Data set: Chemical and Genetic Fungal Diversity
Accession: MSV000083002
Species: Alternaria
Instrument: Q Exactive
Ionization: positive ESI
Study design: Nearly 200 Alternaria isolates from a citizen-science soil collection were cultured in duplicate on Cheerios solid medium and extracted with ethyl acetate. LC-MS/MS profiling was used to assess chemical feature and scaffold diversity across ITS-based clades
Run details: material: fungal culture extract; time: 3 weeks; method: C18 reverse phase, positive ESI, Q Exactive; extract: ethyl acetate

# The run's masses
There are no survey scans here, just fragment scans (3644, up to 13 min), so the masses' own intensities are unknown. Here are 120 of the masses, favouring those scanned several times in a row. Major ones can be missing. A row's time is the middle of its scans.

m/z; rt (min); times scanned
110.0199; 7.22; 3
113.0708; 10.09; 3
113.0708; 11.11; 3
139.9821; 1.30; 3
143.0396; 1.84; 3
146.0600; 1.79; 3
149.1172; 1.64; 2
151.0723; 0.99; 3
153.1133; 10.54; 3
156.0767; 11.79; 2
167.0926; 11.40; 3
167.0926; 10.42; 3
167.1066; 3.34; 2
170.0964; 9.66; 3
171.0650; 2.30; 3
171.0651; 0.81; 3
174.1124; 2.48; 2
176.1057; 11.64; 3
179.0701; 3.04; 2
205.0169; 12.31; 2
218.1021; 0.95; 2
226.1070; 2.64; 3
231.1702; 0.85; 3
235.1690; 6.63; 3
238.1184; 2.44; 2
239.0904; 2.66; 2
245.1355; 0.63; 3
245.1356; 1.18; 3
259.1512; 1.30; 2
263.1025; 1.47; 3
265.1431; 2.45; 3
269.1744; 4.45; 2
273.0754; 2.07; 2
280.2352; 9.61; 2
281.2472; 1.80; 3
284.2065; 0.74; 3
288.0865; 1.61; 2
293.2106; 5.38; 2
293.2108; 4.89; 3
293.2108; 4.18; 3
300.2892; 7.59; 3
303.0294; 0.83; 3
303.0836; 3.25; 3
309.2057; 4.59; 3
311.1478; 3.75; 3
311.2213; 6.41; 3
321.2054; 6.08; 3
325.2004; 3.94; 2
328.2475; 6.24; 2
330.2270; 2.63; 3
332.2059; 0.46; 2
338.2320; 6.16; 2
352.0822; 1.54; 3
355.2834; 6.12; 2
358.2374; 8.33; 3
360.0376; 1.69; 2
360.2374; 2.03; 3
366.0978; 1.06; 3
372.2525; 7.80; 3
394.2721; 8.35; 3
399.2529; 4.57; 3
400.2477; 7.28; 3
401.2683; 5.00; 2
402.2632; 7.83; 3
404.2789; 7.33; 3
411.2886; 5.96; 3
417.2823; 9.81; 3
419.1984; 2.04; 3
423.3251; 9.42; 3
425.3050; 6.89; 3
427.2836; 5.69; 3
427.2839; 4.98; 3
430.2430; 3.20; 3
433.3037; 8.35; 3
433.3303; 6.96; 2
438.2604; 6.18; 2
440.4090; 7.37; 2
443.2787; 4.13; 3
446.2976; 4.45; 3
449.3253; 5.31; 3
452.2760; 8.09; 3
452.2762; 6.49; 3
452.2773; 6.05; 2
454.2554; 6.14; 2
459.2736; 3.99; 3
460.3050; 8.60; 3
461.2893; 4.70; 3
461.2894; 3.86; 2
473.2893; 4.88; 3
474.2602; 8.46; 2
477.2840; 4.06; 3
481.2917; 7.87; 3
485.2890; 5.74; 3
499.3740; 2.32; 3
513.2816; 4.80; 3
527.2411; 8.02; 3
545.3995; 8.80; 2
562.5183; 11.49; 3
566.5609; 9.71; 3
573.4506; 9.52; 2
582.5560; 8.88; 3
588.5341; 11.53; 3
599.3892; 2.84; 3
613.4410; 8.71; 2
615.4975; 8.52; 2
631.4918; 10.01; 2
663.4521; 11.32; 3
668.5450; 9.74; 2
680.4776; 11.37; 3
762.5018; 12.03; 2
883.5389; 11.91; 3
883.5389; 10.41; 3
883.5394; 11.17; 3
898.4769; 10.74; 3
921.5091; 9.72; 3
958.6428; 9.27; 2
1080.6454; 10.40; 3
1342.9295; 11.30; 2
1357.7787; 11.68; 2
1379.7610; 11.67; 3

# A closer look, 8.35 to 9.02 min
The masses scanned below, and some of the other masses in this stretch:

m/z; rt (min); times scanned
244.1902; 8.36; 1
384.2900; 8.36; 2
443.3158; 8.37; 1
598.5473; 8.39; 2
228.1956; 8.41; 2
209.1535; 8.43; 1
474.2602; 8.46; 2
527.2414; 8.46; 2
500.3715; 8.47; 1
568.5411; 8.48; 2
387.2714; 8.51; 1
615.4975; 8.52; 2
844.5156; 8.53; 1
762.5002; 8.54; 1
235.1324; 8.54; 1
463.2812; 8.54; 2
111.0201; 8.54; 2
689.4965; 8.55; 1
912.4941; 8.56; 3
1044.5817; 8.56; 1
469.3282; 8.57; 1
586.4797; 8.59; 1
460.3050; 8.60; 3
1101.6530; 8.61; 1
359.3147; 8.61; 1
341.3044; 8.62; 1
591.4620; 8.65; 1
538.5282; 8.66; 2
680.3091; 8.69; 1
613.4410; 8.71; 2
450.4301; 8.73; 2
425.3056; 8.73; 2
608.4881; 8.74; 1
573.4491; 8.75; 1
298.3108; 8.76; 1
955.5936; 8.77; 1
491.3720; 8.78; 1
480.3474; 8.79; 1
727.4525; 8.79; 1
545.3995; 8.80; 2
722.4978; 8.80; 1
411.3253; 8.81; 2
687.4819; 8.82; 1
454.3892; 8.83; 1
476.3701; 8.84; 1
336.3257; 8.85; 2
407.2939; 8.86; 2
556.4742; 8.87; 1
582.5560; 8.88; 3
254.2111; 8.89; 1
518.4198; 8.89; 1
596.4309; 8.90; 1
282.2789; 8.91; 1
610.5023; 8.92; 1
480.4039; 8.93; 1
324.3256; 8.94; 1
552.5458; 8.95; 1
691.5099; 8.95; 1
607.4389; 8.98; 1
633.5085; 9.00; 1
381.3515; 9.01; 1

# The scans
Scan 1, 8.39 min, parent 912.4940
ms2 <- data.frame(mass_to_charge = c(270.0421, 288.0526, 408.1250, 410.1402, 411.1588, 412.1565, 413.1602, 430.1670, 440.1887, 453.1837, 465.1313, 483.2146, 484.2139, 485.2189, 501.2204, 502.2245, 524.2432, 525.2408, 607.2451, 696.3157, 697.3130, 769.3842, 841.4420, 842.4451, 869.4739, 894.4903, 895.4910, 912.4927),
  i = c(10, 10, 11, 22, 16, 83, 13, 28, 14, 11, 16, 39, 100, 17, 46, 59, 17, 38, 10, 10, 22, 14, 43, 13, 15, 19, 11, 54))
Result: Unassigned.

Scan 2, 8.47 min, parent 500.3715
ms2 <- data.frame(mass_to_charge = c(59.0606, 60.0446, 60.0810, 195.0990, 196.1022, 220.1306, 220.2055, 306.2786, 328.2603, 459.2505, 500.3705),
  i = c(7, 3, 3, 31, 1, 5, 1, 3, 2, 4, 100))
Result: By mass alone: 60.0810 C3H10N+, 60.0446 C2H6NO+, 59.0606 C2H7N2+.

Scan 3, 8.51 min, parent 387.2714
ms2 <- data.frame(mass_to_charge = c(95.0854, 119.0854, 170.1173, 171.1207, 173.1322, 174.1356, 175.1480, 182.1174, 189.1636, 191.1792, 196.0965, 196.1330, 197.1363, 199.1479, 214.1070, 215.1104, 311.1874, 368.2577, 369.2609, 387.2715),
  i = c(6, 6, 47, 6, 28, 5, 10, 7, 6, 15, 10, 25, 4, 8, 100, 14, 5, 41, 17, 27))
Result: Likely formula C24H35NO3 ([M+H]+, ion C24H36NO3+). What was isolated is the M+1 isotope of that ion. Confidence 0.85.

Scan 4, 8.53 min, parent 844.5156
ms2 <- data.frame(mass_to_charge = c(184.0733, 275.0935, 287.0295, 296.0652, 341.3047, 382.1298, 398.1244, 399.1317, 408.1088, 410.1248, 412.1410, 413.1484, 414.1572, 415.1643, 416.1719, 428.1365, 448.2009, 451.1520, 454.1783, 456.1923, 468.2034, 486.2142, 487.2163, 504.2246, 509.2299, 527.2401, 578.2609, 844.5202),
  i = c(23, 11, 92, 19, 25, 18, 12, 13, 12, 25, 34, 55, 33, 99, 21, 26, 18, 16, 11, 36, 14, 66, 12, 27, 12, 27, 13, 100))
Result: Unassigned.

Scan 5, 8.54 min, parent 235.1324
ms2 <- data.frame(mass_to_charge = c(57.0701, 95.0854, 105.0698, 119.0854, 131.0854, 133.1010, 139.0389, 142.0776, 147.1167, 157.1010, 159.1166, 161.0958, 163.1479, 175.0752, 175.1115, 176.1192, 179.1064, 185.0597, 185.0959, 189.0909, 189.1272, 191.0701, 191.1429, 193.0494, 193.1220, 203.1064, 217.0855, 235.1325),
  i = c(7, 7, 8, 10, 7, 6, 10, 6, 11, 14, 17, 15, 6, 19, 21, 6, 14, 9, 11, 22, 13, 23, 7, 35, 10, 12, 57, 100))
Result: The ion is C14H19O3+. Confidence 0.99.
Assigned peaks: 235.1325 C14H19O3+ (precursor); 203.1064 C13H15O2+ loss of CH4O; 193.1220 C12H17O2+ loss of C2H2O; 191.1429 C13H19O+ loss of CO2; 191.0701 C11H11O3+ loss of C3H8; 189.1272 C13H17O+ loss of CH2O2; 189.0909 C12H13O2+ loss of C2H6O; 185.0959 C13H13O+; 179.1064 C11H15O2+ loss of C3H4O; 175.1115 C12H15O+ loss of C2H4O2; 175.0752 C11H11O2+ loss of C3H8O; 163.1479 C12H19+ loss of C2O3; 161.0958 C11H13O+ loss of C3H6O2; 159.1166 C12H15+ loss of C2H4O3; 157.1010 C12H13+ loss of C2H6O3; 147.1167 C11H15+ loss of C3H4O3; 142.0776 C11H10+•; 139.0389 C7H7O3+ loss of C7H12; 133.1010 C10H13+; 131.0854 C10H11+; 119.0854 C9H11+; 105.0698 C8H9+; 95.0854 C7H11+; 57.0701 C4H9+
Chance of each structure for C14H18O3 [M+H]+: Phomenin B, CC=C(C)C=C(C)c1cc(OC)c(C)c(=O)o1 11%; CC=C(C)C=C(C)c1oc(=O)cc(OC)c1C 7%; not listed 82%

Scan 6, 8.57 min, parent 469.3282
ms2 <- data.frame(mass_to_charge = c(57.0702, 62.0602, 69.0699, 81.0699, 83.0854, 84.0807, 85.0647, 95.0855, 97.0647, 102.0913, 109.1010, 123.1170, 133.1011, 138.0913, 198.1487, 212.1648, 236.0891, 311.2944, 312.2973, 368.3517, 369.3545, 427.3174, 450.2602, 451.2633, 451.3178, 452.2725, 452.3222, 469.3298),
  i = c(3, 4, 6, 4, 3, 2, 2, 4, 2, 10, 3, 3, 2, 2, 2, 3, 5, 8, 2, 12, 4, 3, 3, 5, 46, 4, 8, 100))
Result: Best ion formula, uncertain: C28H46NaO4+. Confidence 0.59.
Assigned peaks: 469.3298 C28H46NaO4+ (precursor); 451.3178 C28H44NaO3+ loss of H2O; 427.3174 C26H44NaO3+ loss of C2H2O; 311.2944 C20H39O2+; 133.1011 C10H13+; 123.1170 C9H15+; 109.1010 C8H13+; 97.0647 C6H9O+; 95.0855 C7H11+; 85.0647 C5H9O+; 83.0854 C6H11+; 81.0699 C6H9+; 69.0699 C5H9+; 57.0702 C4H9+

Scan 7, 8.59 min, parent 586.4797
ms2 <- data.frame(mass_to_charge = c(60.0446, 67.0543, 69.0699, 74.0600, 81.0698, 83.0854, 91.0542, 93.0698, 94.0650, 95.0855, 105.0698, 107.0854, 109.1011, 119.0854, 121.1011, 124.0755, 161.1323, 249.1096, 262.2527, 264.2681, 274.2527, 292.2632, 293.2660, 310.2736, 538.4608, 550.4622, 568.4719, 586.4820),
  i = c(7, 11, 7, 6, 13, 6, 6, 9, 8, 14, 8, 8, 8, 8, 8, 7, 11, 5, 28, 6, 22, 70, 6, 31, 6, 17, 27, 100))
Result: By mass alone: 161.1323 C12H17+, 124.0755 C7H10NO+, 119.0854 C9H11+, 109.1011 C8H13+, 107.0854 C8H11+, 105.0698 C8H9+, 95.0855 C7H11+, 94.0650 C6H8N+, 93.0698 C7H9+, 91.0542 C7H7+, 83.0854 C6H11+, 81.0698 C6H9+, 74.0600 C3H8NO+, 69.0699 C5H9+, 67.0543 C5H7+, 60.0446 C2H6NO+. Candidate ion formulas, none certain: C35H65NNaO4+, score 0.14.

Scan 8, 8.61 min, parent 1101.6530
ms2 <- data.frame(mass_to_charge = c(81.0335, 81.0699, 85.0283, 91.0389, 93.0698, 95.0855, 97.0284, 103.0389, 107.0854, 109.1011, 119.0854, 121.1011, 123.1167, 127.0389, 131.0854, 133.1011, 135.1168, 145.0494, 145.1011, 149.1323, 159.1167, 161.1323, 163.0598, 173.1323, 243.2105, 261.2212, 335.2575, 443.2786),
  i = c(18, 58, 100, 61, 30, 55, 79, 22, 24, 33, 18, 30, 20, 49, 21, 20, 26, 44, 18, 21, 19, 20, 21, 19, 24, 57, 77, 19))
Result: By mass alone: 173.1323 C13H17+, 163.0598 C6H11O5+, 161.1323 C12H17+, 159.1167 C12H15+, 149.1323 C11H17+, 145.1011 C11H13+, 145.0494 C6H9O4+, 135.1168 C10H15+, 133.1011 C10H13+, 131.0854 C10H11+, 127.0389 C6H7O3+, 123.1167 C9H15+, 119.0854 C9H11+, 109.1011 C8H13+, 107.0854 C8H11+, 103.0389 C4H7O3+, 97.0284 C5H5O2+, 95.0855 C7H11+, 93.0698 C7H9+, 91.0389 C3H7O3+, 85.0283 C4H5O2+, 81.0699 C6H9+, 81.0335 C5H5O+. Commonly read as 163.0598 (hexose oxonium), though other structures fit.

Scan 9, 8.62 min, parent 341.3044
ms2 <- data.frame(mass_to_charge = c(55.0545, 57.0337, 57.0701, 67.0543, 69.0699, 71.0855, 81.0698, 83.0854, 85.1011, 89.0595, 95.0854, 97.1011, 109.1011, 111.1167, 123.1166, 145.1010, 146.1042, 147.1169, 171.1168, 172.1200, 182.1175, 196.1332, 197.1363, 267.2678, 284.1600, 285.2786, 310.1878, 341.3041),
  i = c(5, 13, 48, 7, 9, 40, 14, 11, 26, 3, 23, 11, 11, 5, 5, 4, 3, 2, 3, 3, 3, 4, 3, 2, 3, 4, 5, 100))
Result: The ion is C21H41O3+. Confidence 1.00.
Assigned peaks: 341.3041 C21H41O3+ (precursor); 285.2786 C18H37O2+ loss of C3H4O; 267.2678 C18H35O+ loss of C3H6O2; 147.1169 C11H15+; 145.1010 C11H13+; 123.1166 C9H15+; 111.1167 C8H15+; 109.1011 C8H13+; 97.1011 C7H13+; 95.0854 C7H11+; 85.1011 C6H13+; 83.0854 C6H11+; 81.0698 C6H9+; 71.0855 C5H11+; 69.0699 C5H9+; 67.0543 C5H7+; 57.0701 C4H9+; 57.0337 C3H5O+; 55.0545 C4H7+

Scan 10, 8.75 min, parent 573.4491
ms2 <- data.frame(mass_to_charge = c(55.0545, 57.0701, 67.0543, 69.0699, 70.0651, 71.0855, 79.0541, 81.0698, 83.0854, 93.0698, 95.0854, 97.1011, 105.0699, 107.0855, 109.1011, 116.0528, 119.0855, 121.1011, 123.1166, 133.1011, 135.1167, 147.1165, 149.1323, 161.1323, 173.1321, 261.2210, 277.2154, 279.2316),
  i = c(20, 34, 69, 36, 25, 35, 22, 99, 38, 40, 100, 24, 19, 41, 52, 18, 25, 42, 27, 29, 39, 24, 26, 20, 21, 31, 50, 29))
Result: By mass alone: 173.1321 C13H17+, 161.1323 C12H17+, 149.1323 C11H17+, 147.1165 C11H15+, 135.1167 C10H15+, 133.1011 C10H13+, 123.1166 C9H15+, 119.0855 C9H11+, 109.1011 C8H13+, 107.0855 C8H11+, 105.0699 C8H9+, 97.1011 C7H13+, 95.0854 C7H11+, 93.0698 C7H9+, 83.0854 C6H11+, 81.0698 C6H9+, 79.0541 C6H7+, 71.0855 C5H11+, 70.0651 C4H8N+, 69.0699 C5H9+, 67.0543 C5H7+, 57.0701 C4H9+, 55.0545 C4H7+. Commonly read as 70.0651 (proline immonium), though other structures fit.

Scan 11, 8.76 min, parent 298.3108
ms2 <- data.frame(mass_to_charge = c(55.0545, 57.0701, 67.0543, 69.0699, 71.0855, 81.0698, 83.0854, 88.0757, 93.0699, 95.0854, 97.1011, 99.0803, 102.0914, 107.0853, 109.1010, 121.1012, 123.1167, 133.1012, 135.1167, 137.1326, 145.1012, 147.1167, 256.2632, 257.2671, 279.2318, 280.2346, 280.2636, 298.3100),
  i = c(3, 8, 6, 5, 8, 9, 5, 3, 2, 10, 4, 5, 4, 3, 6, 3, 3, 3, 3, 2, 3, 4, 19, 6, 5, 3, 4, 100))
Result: Best ion formula, uncertain: C19H40NO+. Confidence 0.82.
Assigned peaks: 298.3100 C19H40NO+ (precursor); 256.2632 C16H34NO+ loss of C3H6; 137.1326 C10H17+; 135.1167 C10H15+; 123.1167 C9H15+; 109.1010 C8H13+; 107.0853 C8H11+; 102.0914 C5H12NO+; 99.0803 C6H11O+; 97.1011 C7H13+; 95.0854 C7H11+; 93.0699 C7H9+; 88.0757 C4H10NO+; 83.0854 C6H11+; 81.0698 C6H9+; 71.0855 C5H11+; 69.0699 C5H9+; 67.0543 C5H7+; 57.0701 C4H9+; 55.0545 C4H7+

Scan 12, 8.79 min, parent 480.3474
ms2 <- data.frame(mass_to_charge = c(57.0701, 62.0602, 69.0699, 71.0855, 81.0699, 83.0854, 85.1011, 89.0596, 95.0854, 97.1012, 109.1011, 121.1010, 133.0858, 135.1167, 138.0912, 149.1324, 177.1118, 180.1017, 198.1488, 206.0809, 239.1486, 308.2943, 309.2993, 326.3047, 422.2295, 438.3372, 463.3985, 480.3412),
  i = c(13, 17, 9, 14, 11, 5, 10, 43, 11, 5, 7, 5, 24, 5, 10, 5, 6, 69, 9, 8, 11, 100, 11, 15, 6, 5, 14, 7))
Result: By mass alone: 138.0912 C8H12NO+, 135.1167 C10H15+, 133.0858 C6H13O3+, 109.1011 C8H13+, 95.0854 C7H11+, 89.0596 C4H9O2+, 85.1011 C6H13+, 83.0854 C6H11+, 81.0699 C6H9+, 71.0855 C5H11+, 69.0699 C5H9+, 62.0602 C2H8NO+, 57.0701 C4H9+. Commonly read as 133.0858 (polyethylene glycol unit), 89.0596 (polyethylene glycol unit), though other structures fit.

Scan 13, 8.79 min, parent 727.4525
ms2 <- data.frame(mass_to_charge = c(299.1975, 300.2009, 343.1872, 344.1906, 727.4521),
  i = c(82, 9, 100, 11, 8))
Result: Candidate ion formulas, none certain: C39H68O10P+, score 0.33.

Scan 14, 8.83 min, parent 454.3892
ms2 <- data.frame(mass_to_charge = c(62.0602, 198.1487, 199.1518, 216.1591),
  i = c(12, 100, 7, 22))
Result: Candidate ion formulas, none certain: C27H52NO4+, score 0.68. If right, neutral C27H51NO4, [M+H]+. Under C27H52NO4+: fragments: 216.1591 C11H22NO3+, 198.1487 C11H20NO2+, 62.0602 C2H8NO+.

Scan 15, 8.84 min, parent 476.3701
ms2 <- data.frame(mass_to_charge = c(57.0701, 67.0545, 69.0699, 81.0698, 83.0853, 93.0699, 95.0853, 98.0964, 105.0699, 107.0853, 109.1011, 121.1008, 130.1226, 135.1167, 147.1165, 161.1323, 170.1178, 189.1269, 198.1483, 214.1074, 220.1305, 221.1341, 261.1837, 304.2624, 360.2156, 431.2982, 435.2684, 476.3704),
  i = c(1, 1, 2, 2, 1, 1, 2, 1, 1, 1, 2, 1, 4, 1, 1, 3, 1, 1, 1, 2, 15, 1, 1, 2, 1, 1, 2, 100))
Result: By mass alone: 170.1178 C9H16NO2+, 161.1323 C12H17+, 130.1226 C7H16NO+, 109.1011 C8H13+, 107.0853 C8H11+, 105.0699 C8H9+, 98.0964 C6H12N+, 95.0853 C7H11+, 93.0699 C7H9+, 83.0853 C6H11+, 81.0698 C6H9+, 69.0699 C5H9+, 67.0545 C5H7+, 57.0701 C4H9+.

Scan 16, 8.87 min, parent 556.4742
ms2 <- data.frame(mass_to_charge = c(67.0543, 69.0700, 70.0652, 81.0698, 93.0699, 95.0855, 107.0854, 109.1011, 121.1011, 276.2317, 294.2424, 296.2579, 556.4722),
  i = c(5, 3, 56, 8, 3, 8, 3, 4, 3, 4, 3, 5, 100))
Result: Best ion formula, uncertain: C36H62NO3+. Confidence 0.76.
Assigned peaks: 556.4722 C36H62NO3+ (precursor); 296.2579 C18H34NO2+; 294.2424 C18H32NO2+; 276.2317 C18H30NO+; 109.1011 C8H13+; 107.0854 C8H11+; 95.0855 C7H11+; 93.0699 C7H9+; 81.0698 C6H9+; 70.0652 C4H8N+; 69.0700 C5H9+; 67.0543 C5H7+

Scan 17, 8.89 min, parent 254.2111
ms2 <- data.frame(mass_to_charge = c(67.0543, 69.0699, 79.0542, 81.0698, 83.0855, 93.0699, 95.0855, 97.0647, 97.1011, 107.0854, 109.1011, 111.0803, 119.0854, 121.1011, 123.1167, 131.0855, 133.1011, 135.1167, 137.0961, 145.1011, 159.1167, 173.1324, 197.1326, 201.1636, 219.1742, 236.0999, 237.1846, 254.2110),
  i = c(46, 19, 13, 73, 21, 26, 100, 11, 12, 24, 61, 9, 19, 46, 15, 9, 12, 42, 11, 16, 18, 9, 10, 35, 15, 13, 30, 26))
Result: The ion is C15H28NO2+. Confidence 1.00.
Assigned peaks: 254.2110 C15H28NO2+ (precursor); 237.1846 C15H25O2+ loss of NH3; 219.1742 C15H23O+ loss of H2O + NH3; 201.1636 C15H21+ loss of 2 H2O + NH3; 173.1324 C13H17+; 159.1167 C12H15+; 137.0961 C9H13O+; 135.1167 C10H15+; 133.1011 C10H13+; 131.0855 C10H11+; 123.1167 C9H15+; 119.0854 C9H11+; 111.0803 C7H11O+; 109.1011 C8H13+; 107.0854 C8H11+; 97.1011 C7H13+; 97.0647 C6H9O+; 95.0855 C7H11+; 93.0699 C7H9+; 83.0855 C6H11+; 81.0698 C6H9+; 79.0542 C6H7+; 69.0699 C5H9+; 67.0543 C5H7+

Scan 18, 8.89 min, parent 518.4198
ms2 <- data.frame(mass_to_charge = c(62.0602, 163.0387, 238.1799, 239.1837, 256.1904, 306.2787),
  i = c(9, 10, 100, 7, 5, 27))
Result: Level 4: C32H56NO4+.
Assigned peaks: 306.2787 C20H36NO+; 256.1904 C14H26NO3+; 238.1799 C14H24NO2+; 163.0387 C9H7O3+; 62.0602 C2H8NO+

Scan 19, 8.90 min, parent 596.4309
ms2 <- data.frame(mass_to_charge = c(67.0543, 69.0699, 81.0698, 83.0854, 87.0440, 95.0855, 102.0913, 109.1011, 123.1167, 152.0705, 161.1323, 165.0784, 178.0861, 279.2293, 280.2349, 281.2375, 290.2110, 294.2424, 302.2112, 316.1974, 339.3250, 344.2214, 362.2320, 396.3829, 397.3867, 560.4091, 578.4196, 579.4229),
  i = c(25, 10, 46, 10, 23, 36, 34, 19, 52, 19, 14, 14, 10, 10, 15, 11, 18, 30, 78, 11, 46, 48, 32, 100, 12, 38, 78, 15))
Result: Best ion formula, uncertain: C37H58NO5+. Confidence 0.83.
Assigned peaks: 578.4196 C37H56NO4+ loss of H2O; 560.4091 C37H54NO3+ loss of 2 H2O; 396.3829 C25H50NO2+; 362.2320 C21H32NO4+; 344.2214 C21H30NO3+; 339.3250 C22H43O2+; 302.2112 C19H28NO2+; 294.2424 C18H32NO2+; 290.2110 C18H28NO2+; 178.0861 C10H12NO2+; 165.0784 C9H11NO2+•; 161.1323 C12H17+; 152.0705 C8H10NO2+; 123.1167 C9H15+; 109.1011 C8H13+; 102.0913 C5H12NO+; 95.0855 C7H11+; 87.0440 C4H7O2+; 83.0854 C6H11+; 81.0698 C6H9+; 69.0699 C5H9+; 67.0543 C5H7+

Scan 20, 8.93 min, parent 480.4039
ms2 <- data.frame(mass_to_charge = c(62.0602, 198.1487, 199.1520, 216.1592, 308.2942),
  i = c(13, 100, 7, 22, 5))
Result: Best ion formula, uncertain: C29H54NO4+. Confidence 0.84.
Assigned peaks: 308.2942 C20H38NO+; 216.1592 C11H22NO3+; 198.1487 C11H20NO2+; 62.0602 C2H8NO+

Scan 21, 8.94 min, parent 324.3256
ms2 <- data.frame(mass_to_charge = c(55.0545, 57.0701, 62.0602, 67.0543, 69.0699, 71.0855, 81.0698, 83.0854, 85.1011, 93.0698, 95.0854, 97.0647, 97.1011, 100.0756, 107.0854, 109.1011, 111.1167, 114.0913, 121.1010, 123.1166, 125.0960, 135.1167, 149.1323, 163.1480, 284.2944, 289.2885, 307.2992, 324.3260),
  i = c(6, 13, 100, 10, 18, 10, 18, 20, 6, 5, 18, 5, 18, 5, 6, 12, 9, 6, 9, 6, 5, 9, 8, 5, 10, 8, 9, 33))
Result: The ion is C21H42NO+. Confidence 0.99.
Assigned peaks: 324.3260 C21H42NO+ (precursor); 307.2992 C21H39O+ loss of NH3; 289.2885 C21H37+ loss of H2O + NH3; 284.2944 C18H38NO+ loss of C3H4; 163.1480 C12H19+; 149.1323 C11H17+; 135.1167 C10H15+; 125.0960 C8H13O+; 123.1166 C9H15+; 114.0913 C6H12NO+; 111.1167 C8H15+; 109.1011 C8H13+; 107.0854 C8H11+; 100.0756 C5H10NO+; 97.1011 C7H13+; 97.0647 C6H9O+; 95.0854 C7H11+; 93.0698 C7H9+; 85.1011 C6H13+; 83.0854 C6H11+; 81.0698 C6H9+; 71.0855 C5H11+; 69.0699 C5H9+; 67.0543 C5H7+; 62.0602 C2H8NO+; 57.0701 C4H9+; 55.0545 C4H7+

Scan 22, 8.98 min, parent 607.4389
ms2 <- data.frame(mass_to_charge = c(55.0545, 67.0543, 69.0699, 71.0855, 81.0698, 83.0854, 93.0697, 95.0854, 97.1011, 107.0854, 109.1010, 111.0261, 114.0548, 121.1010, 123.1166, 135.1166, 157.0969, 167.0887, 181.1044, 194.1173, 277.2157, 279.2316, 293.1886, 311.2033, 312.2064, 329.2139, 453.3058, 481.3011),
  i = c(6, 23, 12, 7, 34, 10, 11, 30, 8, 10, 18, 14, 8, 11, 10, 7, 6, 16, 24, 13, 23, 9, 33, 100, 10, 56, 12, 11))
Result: By mass alone: 157.0969 C7H13N2O2+, 135.1166 C10H15+, 123.1166 C9H15+, 114.0548 C5H8NO2+, 109.1010 C8H13+, 107.0854 C8H11+, 97.1011 C7H13+, 95.0854 C7H11+, 93.0697 C7H9+, 83.0854 C6H11+, 81.0698 C6H9+, 71.0855 C5H11+, 69.0699 C5H9+, 67.0543 C5H7+, 55.0545 C4H7+.

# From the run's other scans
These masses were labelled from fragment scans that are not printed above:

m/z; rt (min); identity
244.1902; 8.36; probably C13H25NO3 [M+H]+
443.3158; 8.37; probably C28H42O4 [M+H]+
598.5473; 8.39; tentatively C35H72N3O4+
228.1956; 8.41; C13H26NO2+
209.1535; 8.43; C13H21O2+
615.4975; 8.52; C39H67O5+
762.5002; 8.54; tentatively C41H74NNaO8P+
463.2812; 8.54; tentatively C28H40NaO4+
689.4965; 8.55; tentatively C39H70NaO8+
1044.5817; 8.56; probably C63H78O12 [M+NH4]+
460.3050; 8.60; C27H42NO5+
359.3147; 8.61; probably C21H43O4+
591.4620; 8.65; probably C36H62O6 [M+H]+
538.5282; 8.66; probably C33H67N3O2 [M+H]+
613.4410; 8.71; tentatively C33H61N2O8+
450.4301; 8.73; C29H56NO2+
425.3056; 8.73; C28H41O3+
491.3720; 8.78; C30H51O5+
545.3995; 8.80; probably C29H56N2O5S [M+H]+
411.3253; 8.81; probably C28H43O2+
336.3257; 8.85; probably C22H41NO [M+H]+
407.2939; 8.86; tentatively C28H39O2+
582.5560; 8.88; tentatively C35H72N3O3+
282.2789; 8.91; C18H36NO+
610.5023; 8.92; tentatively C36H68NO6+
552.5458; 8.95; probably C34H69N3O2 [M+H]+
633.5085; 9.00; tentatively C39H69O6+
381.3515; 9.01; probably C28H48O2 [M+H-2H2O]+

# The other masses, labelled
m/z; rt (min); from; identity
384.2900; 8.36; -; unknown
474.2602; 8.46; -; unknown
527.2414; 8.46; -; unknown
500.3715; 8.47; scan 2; unknown
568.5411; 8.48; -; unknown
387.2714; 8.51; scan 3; perhaps an isotope peak of C24H36NO3+
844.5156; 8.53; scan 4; unknown
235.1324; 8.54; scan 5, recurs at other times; C14H19O3+ (perhaps background, or a peak's tail)
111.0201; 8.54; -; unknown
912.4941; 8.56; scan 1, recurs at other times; unknown (perhaps background, or a peak's tail)
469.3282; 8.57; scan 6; tentatively C28H46NaO4+
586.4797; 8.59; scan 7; unknown
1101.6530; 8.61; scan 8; unknown
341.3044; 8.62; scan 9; C21H41O3+
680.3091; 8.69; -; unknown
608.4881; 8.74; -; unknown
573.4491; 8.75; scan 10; unknown
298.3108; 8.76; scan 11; tentatively C19H40NO+
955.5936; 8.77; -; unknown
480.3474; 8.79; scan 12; unknown
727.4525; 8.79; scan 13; unknown
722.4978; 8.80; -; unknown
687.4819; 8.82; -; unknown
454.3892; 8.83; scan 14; unknown
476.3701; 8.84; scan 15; unknown
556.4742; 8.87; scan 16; tentatively C36H62NO3+
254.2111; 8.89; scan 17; C15H28NO2+
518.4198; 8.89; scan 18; C32H56NO4+
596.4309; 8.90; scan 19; tentatively C37H58NO5+
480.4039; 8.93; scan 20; tentatively C29H54NO4+
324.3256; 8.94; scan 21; C21H42NO+
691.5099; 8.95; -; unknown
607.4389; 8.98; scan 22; unknown